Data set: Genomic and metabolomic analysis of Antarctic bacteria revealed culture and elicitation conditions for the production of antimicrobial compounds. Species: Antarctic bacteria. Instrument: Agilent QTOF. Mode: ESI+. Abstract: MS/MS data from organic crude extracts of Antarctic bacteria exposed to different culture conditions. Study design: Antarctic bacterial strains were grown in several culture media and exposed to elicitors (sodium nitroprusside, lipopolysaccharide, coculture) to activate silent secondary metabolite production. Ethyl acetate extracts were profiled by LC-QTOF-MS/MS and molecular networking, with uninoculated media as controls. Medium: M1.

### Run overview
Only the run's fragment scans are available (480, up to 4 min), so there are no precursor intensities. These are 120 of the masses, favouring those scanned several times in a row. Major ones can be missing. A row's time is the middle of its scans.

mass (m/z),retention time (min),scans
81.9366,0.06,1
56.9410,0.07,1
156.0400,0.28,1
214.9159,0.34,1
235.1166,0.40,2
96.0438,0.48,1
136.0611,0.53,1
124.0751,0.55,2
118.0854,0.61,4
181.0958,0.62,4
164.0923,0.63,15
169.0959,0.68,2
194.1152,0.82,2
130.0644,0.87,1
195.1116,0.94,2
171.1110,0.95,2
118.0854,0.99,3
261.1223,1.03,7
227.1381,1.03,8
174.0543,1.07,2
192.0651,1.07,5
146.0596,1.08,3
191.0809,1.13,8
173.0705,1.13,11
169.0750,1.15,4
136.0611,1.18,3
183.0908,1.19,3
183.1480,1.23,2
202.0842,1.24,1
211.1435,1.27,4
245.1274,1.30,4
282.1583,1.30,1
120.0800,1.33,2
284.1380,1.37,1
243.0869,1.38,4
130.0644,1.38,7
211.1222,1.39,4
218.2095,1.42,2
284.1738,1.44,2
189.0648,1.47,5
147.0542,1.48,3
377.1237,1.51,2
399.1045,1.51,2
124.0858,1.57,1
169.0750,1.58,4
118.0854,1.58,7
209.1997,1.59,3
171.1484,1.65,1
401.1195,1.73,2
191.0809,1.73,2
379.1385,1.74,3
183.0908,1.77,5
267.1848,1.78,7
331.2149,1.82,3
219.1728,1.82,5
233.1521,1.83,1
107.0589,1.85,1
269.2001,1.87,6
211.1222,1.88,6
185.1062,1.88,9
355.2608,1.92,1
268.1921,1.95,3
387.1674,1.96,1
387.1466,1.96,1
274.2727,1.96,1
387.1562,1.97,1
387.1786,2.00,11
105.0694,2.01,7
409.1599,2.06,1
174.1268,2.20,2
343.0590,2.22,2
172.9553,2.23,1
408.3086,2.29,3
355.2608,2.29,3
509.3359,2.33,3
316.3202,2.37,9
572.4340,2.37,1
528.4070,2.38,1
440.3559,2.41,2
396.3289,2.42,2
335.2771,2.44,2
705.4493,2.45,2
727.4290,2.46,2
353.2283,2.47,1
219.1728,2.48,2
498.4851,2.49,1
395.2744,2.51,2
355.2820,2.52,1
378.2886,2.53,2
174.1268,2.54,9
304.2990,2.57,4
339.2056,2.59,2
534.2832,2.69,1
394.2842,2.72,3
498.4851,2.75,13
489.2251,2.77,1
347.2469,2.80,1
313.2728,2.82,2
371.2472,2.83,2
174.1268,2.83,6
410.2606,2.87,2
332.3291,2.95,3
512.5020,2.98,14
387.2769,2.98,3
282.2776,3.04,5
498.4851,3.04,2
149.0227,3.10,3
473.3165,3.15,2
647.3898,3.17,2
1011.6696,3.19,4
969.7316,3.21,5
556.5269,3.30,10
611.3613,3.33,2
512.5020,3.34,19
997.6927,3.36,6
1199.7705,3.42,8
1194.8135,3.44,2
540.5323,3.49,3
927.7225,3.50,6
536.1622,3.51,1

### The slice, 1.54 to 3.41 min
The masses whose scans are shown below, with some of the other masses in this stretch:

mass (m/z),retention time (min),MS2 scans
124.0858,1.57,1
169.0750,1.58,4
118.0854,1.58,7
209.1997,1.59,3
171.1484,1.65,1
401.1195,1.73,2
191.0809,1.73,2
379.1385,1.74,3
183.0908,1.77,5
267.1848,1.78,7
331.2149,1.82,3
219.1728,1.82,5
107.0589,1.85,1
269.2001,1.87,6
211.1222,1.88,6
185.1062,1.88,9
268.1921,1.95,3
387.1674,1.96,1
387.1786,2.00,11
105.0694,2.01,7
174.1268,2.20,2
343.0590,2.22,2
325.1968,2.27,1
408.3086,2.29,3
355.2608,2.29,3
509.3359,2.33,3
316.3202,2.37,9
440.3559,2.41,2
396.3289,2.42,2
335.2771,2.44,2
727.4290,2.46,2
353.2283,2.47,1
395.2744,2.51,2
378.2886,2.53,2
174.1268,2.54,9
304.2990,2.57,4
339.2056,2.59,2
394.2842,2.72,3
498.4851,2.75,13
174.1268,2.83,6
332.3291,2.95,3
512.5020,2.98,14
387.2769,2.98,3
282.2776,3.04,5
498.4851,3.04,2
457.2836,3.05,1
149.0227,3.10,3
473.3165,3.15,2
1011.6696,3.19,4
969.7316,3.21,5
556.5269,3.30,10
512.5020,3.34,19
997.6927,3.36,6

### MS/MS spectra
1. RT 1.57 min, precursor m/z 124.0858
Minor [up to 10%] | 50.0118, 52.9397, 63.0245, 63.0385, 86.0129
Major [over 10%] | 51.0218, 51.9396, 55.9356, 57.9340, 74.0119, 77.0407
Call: Likely inorganic or metal-containing ion. This scan alone may not settle the call.

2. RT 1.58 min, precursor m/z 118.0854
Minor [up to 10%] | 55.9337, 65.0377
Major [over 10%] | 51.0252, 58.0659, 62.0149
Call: Composition C5H12NO2+; not identified further.
Peak formulas, by exact mass: 58.0659: C3H8N+ loss of C2H4O2 | 65.0377: C5H5+ loss of 2 H2O + NH3

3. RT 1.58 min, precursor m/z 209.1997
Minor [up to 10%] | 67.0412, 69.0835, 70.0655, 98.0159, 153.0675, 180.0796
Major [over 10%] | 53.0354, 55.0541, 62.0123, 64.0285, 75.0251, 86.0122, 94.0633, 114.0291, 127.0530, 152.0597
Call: Composition C13H25N2+; not identified further. This scan alone may not settle the call. Some main peaks are unassigned, so the spectrum may be mixed.

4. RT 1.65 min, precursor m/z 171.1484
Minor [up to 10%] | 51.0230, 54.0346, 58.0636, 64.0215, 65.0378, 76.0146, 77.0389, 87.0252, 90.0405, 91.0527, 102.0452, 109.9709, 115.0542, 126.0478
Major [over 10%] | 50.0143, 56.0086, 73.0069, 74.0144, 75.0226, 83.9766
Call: Tentative composition C9H19N2O+. This scan alone may not settle the call.

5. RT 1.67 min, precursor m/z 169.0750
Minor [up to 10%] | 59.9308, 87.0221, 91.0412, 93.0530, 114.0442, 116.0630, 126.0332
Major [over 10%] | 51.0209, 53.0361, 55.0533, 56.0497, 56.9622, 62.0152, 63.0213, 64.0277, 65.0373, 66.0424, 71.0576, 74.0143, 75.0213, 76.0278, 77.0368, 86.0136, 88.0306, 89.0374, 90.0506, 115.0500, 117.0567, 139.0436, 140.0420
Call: Ion C11H9N2+, likely [M+H]+ of C11H8N2; structure open.
Peak formulas, by exact mass: 63.0213: C5H3+ | 65.0373: C5H5+ | 77.0368: C6H5+ loss of C5H4N2 | 89.0374: C7H5+ loss of C4H4N2
Possible structures for C11H8N2 [M+H]+ (probability): Norharman, c1ccc2c(c1)[nH]c1cnccc12 49% | C1=Cc2c[nH]c3cccc(c23)C=N1 4% | not listed 47%

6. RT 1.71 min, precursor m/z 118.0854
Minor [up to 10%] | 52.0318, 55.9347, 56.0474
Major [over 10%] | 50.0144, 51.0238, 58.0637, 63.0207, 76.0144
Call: Composition C5H12NO2+; not identified further.
Peak formulas, by exact mass: 51.0238: C4H3+ | 58.0637: C3H8N+ loss of C2H4O2

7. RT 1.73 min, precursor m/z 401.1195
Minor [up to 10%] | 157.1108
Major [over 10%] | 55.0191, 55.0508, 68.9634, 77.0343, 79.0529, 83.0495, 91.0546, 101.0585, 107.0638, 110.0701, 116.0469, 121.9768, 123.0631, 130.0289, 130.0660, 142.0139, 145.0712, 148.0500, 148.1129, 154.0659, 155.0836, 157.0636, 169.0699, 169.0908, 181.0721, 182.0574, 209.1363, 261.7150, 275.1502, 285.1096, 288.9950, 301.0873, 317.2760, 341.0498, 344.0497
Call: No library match. No formula scored well. Low-mass fragments fit 91.0546 C7H7+, 55.0191 C3H3O+.

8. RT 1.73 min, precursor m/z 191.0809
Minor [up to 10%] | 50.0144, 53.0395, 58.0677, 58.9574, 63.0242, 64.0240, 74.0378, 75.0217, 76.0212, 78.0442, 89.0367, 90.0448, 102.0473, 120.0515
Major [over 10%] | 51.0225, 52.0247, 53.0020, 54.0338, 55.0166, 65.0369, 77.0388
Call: Ion C10H11N2O2+, likely [M+H]+ of C10H10N2O2; structure open.
Peak formulas, by exact mass: 51.0225: C4H3+ | 53.0020: C3HO+ | 53.0395: C4H5+ | 54.0338: C3H4N+ | 55.0166: C3H3O+ | 63.0242: C5H3+ | 65.0369: C5H5+ | 77.0388: C6H5+ | 89.0367: C7H5+

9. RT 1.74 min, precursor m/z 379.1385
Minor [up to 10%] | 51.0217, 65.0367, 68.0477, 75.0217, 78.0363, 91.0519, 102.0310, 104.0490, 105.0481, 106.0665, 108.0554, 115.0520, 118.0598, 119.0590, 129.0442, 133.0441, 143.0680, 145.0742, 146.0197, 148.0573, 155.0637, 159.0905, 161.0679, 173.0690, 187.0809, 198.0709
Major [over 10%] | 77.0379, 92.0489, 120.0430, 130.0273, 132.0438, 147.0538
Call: Tentative composition C20H19N4O4+.
Peak formulas, by exact mass: 77.0379: C6H5+ | 92.0489: C6H6N+ | 104.0490: C7H6N+ | 120.0430: C7H6NO+ | 129.0442: C8H5N2+ | 132.0438: C8H6NO+ | 147.0538: C8H7N2O+

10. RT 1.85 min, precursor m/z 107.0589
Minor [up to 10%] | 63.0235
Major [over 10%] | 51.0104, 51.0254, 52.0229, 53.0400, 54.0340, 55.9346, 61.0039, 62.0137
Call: Tentative composition C6H7N2+. May be an in-source fragment.
Peak formulas, by exact mass: 53.0400: C4H5+ loss of C2H2N2 | 54.0340: C3H4N+ loss of C3H3N

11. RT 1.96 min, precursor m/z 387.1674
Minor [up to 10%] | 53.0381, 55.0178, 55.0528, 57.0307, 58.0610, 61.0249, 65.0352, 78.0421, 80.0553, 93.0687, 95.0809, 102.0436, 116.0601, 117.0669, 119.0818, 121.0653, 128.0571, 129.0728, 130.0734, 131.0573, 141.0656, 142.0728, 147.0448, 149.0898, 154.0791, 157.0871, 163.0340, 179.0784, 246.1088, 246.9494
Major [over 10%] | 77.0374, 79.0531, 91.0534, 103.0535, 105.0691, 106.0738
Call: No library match. Candidate ion formulas, none certain: C24H23N2O3+ 0.29. Low-mass fragments fit 55.0528 C4H7+.

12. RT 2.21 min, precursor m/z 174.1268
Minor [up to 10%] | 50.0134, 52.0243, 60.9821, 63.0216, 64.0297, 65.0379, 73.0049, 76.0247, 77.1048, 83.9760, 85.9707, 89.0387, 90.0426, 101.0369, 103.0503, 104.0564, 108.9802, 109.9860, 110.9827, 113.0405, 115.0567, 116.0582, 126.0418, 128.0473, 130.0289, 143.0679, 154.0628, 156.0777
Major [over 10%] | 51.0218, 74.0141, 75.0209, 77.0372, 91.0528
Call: Composition C12H16N+; not identified further. This scan alone may not settle the call.
Peak formulas, by exact mass: 51.0218: C4H3+ | 63.0216: C5H3+ | 65.0379: C5H5+ | 77.0372: C6H5+ loss of C6H11N | 91.0528: C7H7+ loss of C5H9N

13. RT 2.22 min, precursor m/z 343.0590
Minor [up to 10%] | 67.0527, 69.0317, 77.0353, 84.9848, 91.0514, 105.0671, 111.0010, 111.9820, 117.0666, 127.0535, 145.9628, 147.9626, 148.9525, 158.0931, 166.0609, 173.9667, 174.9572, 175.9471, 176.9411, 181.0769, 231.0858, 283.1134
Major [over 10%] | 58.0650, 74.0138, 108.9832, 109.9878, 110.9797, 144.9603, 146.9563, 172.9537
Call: Tentative composition C15H17Cl2N2O3+.
Peak formulas, by exact mass: 58.0650: C3H8N+ | 69.0317: C4H5O+ | 144.9603: C6H3Cl2+ | 172.9537: C7H3Cl2O+

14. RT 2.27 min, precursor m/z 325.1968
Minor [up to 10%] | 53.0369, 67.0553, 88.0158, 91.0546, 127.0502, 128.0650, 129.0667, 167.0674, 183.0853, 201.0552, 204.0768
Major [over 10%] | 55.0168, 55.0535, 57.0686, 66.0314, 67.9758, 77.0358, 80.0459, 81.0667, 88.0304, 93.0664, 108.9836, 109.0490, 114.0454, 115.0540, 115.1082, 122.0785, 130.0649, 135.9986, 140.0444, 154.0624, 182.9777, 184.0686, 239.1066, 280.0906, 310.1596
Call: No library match. No formula scored well. Low-mass fragments fit 130.0649 C9H8N+, 115.0540 C9H7+, 91.0546 C7H7+, 67.0553 C5H7+, 57.0686 C4H9+, 55.0535 C4H7+, 55.0168 C3H3O+.

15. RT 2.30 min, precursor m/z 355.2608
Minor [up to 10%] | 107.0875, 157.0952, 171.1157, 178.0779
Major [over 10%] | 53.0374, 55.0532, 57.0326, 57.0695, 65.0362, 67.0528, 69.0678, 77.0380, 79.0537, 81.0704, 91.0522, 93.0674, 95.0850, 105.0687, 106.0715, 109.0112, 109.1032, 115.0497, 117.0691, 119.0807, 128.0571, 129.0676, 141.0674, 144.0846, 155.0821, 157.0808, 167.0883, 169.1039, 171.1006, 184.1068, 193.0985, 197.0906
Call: Tentative composition C24H35O2+. Another ion of the same compound would help confirm this. Some main peaks are unassigned, so the spectrum may be mixed.

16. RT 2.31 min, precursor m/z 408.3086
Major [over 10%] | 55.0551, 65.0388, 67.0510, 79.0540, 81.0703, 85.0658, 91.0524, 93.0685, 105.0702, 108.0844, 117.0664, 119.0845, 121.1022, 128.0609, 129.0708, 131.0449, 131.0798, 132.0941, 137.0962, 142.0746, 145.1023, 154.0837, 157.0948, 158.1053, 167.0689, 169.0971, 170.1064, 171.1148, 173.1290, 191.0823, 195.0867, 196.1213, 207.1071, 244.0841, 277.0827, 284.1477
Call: Tentative composition C24H42NO4+.
Peak formulas, by exact mass: 55.0551: C4H7+ | 65.0388: C5H5+ | 79.0540: C6H7+ | 81.0703: C6H9+ | 85.0658: C5H9O+ | 91.0524: C7H7+ | 93.0685: C7H9+ | 105.0702: C8H9+ | 119.0845: C9H11+ | 121.1022: C9H13+ | 129.0708: C10H9+ | 137.0962: C9H13O+ | 145.1023: C11H13+ | 167.0689: C9H11O3+ | 171.1148: C13H15+

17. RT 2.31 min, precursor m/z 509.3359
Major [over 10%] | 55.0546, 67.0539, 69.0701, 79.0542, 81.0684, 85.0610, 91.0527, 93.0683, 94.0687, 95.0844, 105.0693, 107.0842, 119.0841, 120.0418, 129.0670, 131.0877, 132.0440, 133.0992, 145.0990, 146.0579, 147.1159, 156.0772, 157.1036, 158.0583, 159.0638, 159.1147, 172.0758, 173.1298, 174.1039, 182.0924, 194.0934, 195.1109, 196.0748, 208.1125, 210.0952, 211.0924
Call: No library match. No formula scored well. Low-mass fragments fit 79.0542 C6H7+, 69.0701 C5H9+, 55.0546 C4H7+.

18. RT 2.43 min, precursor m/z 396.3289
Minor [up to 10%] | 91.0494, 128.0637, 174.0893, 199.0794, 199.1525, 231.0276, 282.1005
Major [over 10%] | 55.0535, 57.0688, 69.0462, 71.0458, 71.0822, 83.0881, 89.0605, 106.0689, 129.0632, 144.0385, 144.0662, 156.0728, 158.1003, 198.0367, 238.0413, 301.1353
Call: Tentative composition C20H46NO6+. This scan alone may not settle the call.
Peak formulas, by exact mass: 55.0535: C4H7+ | 57.0688: C4H9+ | 89.0605: C4H9O2+

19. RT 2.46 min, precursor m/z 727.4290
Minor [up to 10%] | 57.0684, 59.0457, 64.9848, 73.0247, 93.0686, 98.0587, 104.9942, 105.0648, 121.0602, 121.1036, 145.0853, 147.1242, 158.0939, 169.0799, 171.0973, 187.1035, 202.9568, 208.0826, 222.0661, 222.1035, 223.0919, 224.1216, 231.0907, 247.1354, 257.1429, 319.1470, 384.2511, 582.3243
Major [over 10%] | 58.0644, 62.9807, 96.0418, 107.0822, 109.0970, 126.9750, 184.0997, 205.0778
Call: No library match. No formula scored well. Low-mass fragments fit 147.1242 C5H15N4O+, 58.0644 C3H8N+, 57.0684 C4H9+.

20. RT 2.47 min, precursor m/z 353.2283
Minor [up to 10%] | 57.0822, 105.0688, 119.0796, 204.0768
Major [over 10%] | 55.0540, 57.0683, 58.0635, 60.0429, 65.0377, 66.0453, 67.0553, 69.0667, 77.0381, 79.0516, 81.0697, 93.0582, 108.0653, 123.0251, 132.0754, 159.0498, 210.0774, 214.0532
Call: Tentative composition C20H33O5+. This scan alone may not settle the call. Some main peaks are unassigned, so the spectrum may be mixed.

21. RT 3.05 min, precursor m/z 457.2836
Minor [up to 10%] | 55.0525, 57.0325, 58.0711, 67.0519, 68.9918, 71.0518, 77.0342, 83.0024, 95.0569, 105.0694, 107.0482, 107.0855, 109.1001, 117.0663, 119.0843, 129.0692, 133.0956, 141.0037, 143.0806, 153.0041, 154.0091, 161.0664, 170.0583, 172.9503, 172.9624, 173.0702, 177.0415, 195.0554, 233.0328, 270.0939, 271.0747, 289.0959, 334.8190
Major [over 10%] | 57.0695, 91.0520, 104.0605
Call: Tentative composition C28H42O3P+. Another ion of the same compound would help confirm this.
Peak formulas, by exact mass: 55.0525: C4H7+ | 57.0695: C4H9+ | 109.1001: C8H13+ | 119.0843: C9H11+ | 129.0692: C10H9+ | 289.0959: C16H18O3P+

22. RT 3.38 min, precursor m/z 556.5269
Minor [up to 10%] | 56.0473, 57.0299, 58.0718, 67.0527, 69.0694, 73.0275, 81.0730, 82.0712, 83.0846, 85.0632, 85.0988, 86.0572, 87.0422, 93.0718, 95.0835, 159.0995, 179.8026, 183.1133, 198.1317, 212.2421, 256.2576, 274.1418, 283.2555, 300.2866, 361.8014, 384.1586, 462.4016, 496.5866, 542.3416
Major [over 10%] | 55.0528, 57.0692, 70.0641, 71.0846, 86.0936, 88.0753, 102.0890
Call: Tentative composition C34H70NO4+.
Peak formulas, by exact mass: 55.0528: C4H7+ | 57.0692: C4H9+ | 67.0527: C5H7+ | 69.0694: C5H9+ | 71.0846: C5H11+ | 83.0846: C6H11+

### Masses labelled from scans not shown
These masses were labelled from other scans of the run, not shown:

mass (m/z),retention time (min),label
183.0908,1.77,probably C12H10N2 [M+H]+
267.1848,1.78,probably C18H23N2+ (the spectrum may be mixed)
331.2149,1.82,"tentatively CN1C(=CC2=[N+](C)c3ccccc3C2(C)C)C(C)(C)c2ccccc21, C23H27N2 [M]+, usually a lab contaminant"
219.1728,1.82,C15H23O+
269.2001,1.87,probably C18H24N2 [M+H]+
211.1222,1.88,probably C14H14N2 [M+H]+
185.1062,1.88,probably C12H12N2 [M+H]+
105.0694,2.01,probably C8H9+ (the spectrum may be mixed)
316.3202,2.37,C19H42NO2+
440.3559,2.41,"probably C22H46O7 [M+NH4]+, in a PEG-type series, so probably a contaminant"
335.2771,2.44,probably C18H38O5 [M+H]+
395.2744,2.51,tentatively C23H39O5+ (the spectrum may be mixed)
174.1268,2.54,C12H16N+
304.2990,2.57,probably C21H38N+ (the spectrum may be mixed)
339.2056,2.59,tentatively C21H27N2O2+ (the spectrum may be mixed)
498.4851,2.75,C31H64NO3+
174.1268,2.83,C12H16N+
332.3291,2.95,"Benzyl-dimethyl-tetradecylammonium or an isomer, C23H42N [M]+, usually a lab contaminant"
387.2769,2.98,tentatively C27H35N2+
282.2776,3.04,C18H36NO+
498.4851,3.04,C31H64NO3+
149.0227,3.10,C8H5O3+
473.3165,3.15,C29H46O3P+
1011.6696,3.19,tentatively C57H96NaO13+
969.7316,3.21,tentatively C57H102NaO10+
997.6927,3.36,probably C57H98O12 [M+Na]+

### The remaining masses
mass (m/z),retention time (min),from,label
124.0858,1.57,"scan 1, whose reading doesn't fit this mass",unknown
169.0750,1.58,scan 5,probably C11H8N2 [M+H]+
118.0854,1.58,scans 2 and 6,C5H12NO2+
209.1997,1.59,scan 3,probably C13H25N2+ (the spectrum may be mixed)
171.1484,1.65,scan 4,tentatively C9H19N2O+
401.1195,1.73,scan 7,unknown
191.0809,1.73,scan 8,probably C10H10N2O2 [M+H]+
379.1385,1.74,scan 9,tentatively C20H19N4O4+
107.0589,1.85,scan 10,tentatively C6H7N2+
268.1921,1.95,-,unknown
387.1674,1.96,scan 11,unknown
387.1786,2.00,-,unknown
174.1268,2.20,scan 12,probably C12H16N+
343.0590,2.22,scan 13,tentatively C15H17Cl2N2O3+
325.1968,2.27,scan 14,unknown
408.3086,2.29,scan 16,tentatively C24H42NO4+
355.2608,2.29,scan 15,tentatively C24H35O2+ (the spectrum may be mixed)
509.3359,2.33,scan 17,unknown
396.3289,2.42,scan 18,"tentatively C20H46NO6+, in a PEG-type series, so probably a contaminant"
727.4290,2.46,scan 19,unknown
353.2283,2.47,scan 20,tentatively C20H33O5+ (the spectrum may be mixed)
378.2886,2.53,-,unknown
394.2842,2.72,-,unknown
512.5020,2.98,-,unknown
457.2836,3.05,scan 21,tentatively C28H42O3P+
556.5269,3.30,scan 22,tentatively C34H70NO4+
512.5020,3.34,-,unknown